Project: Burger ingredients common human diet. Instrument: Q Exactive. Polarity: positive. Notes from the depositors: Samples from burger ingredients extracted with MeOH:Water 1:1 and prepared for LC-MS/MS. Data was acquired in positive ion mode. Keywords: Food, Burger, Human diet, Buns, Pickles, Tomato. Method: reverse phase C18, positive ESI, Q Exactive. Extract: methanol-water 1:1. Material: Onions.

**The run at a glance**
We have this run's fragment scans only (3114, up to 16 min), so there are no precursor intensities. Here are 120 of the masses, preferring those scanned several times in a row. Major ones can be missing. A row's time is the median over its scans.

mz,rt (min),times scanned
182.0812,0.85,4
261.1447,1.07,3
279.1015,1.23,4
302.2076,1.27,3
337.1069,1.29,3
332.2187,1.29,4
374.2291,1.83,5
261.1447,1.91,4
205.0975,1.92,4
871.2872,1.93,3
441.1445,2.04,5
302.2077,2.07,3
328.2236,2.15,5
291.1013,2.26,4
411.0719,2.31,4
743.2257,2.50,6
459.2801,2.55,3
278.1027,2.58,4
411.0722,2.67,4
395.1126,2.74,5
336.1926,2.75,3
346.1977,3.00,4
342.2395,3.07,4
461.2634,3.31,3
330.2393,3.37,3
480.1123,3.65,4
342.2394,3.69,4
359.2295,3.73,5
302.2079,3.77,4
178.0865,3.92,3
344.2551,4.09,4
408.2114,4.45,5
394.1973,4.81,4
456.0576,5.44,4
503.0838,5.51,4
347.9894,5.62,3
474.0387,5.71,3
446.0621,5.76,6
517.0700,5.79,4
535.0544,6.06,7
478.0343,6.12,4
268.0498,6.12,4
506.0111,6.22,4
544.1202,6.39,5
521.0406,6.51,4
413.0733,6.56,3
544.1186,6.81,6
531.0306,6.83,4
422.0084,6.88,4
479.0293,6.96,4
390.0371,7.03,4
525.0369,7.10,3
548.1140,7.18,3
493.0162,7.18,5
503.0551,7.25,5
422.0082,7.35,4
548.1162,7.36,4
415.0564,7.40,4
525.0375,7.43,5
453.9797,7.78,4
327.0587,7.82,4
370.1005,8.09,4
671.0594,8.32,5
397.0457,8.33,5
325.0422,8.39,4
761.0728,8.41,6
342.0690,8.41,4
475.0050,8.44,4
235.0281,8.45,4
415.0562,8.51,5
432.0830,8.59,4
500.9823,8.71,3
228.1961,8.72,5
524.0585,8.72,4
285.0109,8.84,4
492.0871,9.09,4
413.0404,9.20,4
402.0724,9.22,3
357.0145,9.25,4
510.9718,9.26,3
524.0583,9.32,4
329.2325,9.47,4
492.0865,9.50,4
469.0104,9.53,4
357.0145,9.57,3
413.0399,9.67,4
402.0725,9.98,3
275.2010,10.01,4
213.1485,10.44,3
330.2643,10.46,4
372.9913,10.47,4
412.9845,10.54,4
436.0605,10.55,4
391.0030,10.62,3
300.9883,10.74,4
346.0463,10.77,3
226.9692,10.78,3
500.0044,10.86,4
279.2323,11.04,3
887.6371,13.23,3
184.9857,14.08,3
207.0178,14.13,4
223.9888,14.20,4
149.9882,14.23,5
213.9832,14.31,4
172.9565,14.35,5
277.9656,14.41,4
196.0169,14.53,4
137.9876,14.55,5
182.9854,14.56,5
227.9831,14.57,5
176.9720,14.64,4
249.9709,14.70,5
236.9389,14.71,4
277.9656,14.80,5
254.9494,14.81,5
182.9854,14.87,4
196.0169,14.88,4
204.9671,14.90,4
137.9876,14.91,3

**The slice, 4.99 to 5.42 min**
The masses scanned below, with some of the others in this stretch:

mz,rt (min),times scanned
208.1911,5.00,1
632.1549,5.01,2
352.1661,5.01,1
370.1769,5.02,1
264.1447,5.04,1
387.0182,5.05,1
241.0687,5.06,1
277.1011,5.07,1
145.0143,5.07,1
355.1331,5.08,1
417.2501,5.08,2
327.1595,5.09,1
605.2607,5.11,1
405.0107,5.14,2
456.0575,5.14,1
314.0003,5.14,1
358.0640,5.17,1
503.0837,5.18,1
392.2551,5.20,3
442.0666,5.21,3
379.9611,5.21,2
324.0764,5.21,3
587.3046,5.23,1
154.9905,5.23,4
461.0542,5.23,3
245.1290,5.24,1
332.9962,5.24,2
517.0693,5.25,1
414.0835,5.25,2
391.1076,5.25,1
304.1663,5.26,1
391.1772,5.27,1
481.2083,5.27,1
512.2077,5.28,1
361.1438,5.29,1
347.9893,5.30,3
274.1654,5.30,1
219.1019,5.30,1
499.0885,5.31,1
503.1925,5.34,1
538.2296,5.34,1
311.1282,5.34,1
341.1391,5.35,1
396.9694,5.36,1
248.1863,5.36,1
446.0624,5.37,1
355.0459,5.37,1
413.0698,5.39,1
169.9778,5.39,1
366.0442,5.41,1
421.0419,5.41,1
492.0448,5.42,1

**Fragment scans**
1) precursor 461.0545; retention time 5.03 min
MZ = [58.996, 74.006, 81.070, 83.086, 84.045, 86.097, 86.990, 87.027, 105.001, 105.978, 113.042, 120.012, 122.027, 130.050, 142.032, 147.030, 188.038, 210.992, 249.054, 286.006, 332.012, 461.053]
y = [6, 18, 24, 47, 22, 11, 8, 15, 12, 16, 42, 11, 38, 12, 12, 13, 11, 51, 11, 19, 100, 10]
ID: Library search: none. No confident formula. Precursor loses C5H7NO3 to 332.012. Small ions: 130.050 C5H8NO3+, 86.097 C5H12N+, 84.045 C4H6NO+, 83.086 C6H11+, 81.070 C6H9+.

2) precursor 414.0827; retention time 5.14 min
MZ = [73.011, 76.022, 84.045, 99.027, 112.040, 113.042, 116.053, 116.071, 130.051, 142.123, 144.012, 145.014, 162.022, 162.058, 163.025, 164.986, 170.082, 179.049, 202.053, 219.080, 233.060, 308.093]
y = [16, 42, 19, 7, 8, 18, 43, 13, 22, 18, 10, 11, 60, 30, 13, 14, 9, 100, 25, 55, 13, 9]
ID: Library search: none. No confident formula. Small ions: 170.082 C8H12NO3+, 130.051 C5H8NO3+, 116.071 C5H10NO2+, 84.045 C4H6NO+.

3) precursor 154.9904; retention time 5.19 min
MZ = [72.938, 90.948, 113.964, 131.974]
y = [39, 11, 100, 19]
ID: Reads as inorganic or metal-containing ion. (p = 0.80)

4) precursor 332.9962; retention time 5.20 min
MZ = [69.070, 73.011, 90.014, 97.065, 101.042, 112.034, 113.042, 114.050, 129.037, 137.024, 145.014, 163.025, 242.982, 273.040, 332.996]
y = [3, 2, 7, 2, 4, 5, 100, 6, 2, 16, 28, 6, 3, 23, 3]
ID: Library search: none. Ranked ion formulas (unconfirmed): C9H9N4O6S2+, score 0.71. If right, neutral C9H8N4O6S2, [M+H]+.

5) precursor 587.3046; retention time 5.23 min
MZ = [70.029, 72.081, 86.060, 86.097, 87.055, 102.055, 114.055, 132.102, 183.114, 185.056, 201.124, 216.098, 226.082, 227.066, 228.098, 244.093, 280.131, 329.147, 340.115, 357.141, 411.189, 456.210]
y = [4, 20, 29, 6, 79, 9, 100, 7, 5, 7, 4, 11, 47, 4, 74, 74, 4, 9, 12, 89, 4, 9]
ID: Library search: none. No confident formula. Small ions: 114.055 C5H8NO2+, 102.055 C4H8NO2+, 87.055 C3H7N2O+, 86.060 C4H8NO+, 72.081 C4H10N+.

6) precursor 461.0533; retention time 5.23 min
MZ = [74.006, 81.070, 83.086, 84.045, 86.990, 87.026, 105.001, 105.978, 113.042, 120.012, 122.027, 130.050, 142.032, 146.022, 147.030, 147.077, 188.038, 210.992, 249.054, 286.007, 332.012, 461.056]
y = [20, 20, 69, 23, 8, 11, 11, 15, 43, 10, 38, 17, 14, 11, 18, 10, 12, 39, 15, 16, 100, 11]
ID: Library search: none. No confident formula. Precursor loses C5H7NO3 to 332.012. Small ions: 147.077 C5H11N2O3+, 130.050 C5H8NO3+, 84.045 C4H6NO+, 83.086 C6H11+, 81.070 C6H9+.

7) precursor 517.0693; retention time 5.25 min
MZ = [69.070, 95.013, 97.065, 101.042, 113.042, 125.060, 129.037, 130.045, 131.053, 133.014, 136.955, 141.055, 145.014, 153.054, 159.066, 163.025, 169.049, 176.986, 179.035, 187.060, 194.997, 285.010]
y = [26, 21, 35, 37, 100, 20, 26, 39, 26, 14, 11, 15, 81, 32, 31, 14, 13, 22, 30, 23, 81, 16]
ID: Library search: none. No confident formula. Small ions: 159.066 C7H11O4+, 125.060 C7H9O2+, 97.065 C6H9O+, 95.013 C5H3O2+, 69.070 C5H9+.

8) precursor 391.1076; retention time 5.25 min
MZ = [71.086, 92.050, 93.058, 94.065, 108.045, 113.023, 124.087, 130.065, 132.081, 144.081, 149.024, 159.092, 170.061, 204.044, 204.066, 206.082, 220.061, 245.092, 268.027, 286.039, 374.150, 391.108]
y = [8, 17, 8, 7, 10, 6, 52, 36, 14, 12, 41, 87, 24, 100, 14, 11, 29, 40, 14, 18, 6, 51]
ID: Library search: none. Ranked ion formulas (unconfirmed): C17H19N4O5S+, score 0.79. If right, neutral C17H18N4O5S, [M+H]+. If C17H19N4O5S+: peaks explained: 220.061 C11H10NO4+, 159.092 C10H11N2+, 149.024 C8H5O3+, 130.065 C9H8N+, 124.087 C6H10N3+, 92.050 C6H6N+.

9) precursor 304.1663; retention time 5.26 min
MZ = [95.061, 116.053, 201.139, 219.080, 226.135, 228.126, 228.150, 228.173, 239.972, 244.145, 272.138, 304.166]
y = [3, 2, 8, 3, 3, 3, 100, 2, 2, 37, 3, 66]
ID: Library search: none. Ranked ion formulas (unconfirmed): C16H22N3O3+, score 0.82. If right, neutral C16H21N3O3, [M+H]+. Precursor loses C2H4O2 to 244.145.

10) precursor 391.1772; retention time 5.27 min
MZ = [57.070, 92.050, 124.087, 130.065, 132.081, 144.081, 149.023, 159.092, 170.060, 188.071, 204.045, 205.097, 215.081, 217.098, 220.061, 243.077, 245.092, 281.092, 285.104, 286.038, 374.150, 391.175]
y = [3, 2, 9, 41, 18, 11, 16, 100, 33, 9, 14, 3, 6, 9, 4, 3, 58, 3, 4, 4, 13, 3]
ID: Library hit: H-trp-trp-oh; C22H22N4O3; [M+H]+; c1cccc2c(CC(N)C(=O)NC(Cc3c[nH]c4ccccc34)C(=O)O)c[nH]c12. (Carboxylic acids and derivatives)

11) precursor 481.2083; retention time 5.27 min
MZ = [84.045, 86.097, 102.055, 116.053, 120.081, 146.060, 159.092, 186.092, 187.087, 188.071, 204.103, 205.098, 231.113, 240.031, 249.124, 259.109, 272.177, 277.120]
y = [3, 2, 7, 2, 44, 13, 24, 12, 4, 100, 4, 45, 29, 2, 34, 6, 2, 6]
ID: Tentatively NC(Cc1ccccc1)C(=O)NC(CCC(=O)O)C(=O)NC(Cc1c[nH]c2ccccc12)C(=O)O or a related isomer (C25H28N4O6, [M+H]+). (p = 0.52).
Possible structures for C25H28N4O6 [M+H]+ (probability):
  NC(Cc1ccccc1)C(=O)NC(CCC(=O)O)C(=O)NC(Cc1c[nH]c2ccccc12)C(=O)O, p=40%
  NC(CCC(=O)O)C(=O)NC(Cc1ccccc1)C(=O)NC(Cc1c[nH]c2ccccc12)C(=O)O, p=6%
  not listed, p=54%

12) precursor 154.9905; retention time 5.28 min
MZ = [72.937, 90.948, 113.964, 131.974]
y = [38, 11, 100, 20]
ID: Reads as inorganic or metal-containing ion. (p = 0.80)

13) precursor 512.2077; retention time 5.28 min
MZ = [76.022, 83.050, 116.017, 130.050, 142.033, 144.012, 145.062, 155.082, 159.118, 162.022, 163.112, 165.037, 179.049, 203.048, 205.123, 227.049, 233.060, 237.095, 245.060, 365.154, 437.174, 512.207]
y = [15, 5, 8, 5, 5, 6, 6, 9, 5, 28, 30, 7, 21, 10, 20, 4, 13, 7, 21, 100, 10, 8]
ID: Fragments: 365.154 C18H25N2O4S+, 205.123 C13H17O2+, 163.112 C11H15O+, 162.022 C5H8NO3S+. Likely formula C23H33N3O8S ([M+H]+, ion C23H34N3O8S+). (p = 0.77). Class: Carboxylic acids and derivatives.
Possible structures for C23H33N3O8S [M+H]+ (probability):
  CCCC(SCC(NC(=O)CCC(N)C(=O)O)C(=O)NCC(=O)O)C1(C)OC(=O)C2=C1CCC=C2, p=15%
  CC(C)(C)c1ccc(C(CC(=O)O)SCC(NC(=O)CCC(N)C(=O)O)C(=O)NCC(=O)O)cc1 (in silico), p=5%
  not listed, p=80%

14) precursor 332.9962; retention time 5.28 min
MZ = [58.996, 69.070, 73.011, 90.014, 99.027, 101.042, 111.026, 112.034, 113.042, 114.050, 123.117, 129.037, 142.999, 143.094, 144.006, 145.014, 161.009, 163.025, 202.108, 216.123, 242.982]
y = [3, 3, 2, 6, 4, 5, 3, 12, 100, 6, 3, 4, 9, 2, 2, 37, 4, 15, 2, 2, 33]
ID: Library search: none. Ranked ion formulas (unconfirmed): C9H9N4O6S2+, score 0.83. If right, neutral C9H8N4O6S2, [M+H]+.

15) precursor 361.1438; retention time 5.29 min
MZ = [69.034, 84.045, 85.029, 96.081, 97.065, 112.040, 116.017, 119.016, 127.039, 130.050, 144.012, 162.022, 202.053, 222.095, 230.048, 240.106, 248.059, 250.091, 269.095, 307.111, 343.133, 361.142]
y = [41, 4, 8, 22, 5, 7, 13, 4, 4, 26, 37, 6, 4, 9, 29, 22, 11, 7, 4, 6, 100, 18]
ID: Likely formula C15H24N2O6S ([M+H]+, ion C15H25N2O6S+). (p = 0.90) Class: Carboxylic acids and derivatives.

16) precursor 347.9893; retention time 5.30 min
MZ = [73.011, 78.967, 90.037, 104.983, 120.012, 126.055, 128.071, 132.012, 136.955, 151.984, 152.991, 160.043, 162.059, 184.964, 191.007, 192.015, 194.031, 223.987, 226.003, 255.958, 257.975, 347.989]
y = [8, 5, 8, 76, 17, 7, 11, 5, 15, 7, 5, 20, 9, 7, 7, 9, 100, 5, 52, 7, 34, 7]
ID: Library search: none. No confident formula. Small ions: 128.071 C6H10NO2+, 126.055 C6H8NO2+.

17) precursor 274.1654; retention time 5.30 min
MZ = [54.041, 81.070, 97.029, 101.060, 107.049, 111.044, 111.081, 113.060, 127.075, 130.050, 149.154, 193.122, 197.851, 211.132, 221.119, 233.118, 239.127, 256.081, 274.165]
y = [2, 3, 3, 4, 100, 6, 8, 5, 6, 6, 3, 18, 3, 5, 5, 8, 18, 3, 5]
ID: Likely formula C13H20O5 ([M+NH4]+, ion C13H24NO5+). (p = 0.91)

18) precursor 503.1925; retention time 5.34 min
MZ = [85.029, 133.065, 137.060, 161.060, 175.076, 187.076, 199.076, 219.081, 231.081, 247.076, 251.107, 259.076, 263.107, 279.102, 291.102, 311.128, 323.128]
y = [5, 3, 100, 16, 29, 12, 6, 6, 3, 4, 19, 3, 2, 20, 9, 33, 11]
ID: Ion formula C26H31O10+; adduct and structure open. (p = 1.00)

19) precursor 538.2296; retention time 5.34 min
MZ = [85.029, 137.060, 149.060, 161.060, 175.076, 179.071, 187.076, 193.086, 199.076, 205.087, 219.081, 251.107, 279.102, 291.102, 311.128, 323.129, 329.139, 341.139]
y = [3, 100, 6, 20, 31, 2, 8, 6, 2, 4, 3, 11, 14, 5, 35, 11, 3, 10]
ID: Tentatively COc1cc(C2Oc3c(OC)cc(C=CCO)cc3C2COC2OC(CO)C(O)C(O)C2O)ccc1O or a related isomer (C26H32O11, [M+NH4]+). (p = 0.51) Class: 2-arylbenzofuran flavonoids.

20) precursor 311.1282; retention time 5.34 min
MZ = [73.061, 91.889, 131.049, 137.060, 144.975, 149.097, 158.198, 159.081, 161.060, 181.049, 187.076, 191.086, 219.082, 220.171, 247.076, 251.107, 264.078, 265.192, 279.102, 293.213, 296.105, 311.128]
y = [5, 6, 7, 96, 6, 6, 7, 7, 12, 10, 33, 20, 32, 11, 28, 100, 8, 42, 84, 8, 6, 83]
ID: Ion formula C19H19O4+; adduct and structure open. (p = 0.99).
Possible structures for C19H20O5 [M+H-H2O]+ (probability):
  COc1cc(C2COc3c(OC)cc(C=CCO)cc32)ccc1O, p=8%
  COc1cc(C2Oc3ccc(C=CCO)cc3C2OC)ccc1O, p=3%
  not listed, p=89%

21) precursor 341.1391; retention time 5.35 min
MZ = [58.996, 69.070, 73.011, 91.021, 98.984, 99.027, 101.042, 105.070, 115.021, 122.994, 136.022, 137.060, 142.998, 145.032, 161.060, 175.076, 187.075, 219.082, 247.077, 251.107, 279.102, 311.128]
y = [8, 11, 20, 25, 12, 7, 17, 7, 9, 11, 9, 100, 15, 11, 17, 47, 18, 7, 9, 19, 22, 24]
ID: Peaks explained: 175.076 C11H11O2+, 137.060 C8H9O2+. Ion formula C20H21O5+; adduct and structure open. (p = 0.99)

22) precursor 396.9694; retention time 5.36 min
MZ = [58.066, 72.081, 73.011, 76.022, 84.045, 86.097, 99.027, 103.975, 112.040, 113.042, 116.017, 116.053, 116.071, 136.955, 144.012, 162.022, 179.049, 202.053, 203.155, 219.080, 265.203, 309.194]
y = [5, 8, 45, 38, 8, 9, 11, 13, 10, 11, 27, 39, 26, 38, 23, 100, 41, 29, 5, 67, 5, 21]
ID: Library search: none. No confident formula. Small ions: 116.071 C5H10NO2+, 112.040 C5H6NO2+, 86.097 C5H12N+, 84.045 C4H6NO+, 72.081 C4H10N+.

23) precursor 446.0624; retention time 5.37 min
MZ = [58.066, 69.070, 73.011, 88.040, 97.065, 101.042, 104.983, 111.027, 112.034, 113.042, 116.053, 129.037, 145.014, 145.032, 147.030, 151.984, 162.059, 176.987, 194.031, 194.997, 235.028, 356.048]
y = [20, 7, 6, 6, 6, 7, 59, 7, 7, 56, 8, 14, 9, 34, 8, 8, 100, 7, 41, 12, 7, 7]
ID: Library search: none. No confident formula. Small ions: 97.065 C6H9O+, 88.040 C3H6NO2+, 69.070 C5H9+, 58.066 C3H8N+.

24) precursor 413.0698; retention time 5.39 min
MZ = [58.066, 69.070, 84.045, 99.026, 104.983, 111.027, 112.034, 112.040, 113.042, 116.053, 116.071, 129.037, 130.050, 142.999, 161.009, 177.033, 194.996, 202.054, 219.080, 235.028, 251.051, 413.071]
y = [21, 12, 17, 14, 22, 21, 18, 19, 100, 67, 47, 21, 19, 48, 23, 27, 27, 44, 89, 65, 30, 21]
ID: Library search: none. No confident formula. Small ions: 130.050 C5H8NO3+, 116.071 C5H10NO2+, 112.040 C5H6NO2+, 84.045 C4H6NO+, 58.066 C3H8N+.

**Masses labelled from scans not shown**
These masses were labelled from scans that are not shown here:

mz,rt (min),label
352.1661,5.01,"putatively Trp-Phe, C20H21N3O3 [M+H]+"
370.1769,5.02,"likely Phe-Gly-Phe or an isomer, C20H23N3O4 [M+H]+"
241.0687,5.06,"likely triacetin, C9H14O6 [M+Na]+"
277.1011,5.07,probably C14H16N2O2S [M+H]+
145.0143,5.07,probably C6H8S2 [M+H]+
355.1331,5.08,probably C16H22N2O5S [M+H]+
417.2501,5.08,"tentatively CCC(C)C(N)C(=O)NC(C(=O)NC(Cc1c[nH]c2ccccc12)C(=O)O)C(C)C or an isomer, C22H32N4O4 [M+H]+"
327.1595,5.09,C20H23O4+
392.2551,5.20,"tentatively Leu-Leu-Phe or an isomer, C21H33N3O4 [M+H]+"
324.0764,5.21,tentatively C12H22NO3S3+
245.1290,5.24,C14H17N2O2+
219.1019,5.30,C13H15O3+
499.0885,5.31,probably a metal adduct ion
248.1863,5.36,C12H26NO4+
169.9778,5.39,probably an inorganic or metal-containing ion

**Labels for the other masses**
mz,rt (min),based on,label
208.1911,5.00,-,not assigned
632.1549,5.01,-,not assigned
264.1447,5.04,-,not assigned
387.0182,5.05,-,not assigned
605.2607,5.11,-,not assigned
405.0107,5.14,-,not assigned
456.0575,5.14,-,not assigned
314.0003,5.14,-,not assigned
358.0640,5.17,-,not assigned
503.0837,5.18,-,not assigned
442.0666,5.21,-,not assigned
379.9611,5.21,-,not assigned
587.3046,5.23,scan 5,not assigned
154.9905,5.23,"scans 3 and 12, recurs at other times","probably an inorganic or metal-containing ion (perhaps background, or a peak's tail)"
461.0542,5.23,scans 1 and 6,not assigned
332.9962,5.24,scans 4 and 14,not assigned
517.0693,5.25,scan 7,not assigned
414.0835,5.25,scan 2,not assigned
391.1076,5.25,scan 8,not assigned
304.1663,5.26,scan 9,not assigned
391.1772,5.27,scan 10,"putatively H-trp-trp-oh, C22H22N4O3 [M+H]+"
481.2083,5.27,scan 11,"tentatively NC(Cc1ccccc1)C(=O)NC(CCC(=O)O)C(=O)NC(Cc1c[nH]c2ccccc12)C(=O)O or an isomer, C25H28N4O6 [M+H]+"
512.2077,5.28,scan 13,probably C23H33N3O8S [M+H]+
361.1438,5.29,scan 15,probably C15H24N2O6S [M+H]+
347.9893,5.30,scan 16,not assigned
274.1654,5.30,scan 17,probably C13H20O5 [M+NH4]+
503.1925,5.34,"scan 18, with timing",probably [M+H-H2O]+ of the molecule that gives 538.2296 (C26H32O11)
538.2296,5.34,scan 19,"tentatively COc1cc(C2Oc3c(OC)cc(C=CCO)cc3C2COC2OC(CO)C(O)C(O)C2O)ccc1O or an isomer, C26H32O11 [M+NH4]+"
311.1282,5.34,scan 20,C19H19O4+
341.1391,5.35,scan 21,C20H21O5+
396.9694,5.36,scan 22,not assigned
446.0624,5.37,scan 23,not assigned
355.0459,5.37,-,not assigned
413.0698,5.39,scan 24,not assigned
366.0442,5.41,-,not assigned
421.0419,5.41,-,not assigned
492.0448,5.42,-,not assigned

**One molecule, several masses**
- At 5.34 min, 2 masses probably come from one molecule, tentatively COc1cc(C2Oc3c(OC)cc(C=CCO)cc3C2COC2OC(CO)C(O)C(O)C2O)ccc1O or an isomer (C26H32O11): 538.2296 [M+NH4]+ and 503.1925 [M+H-H2O]+.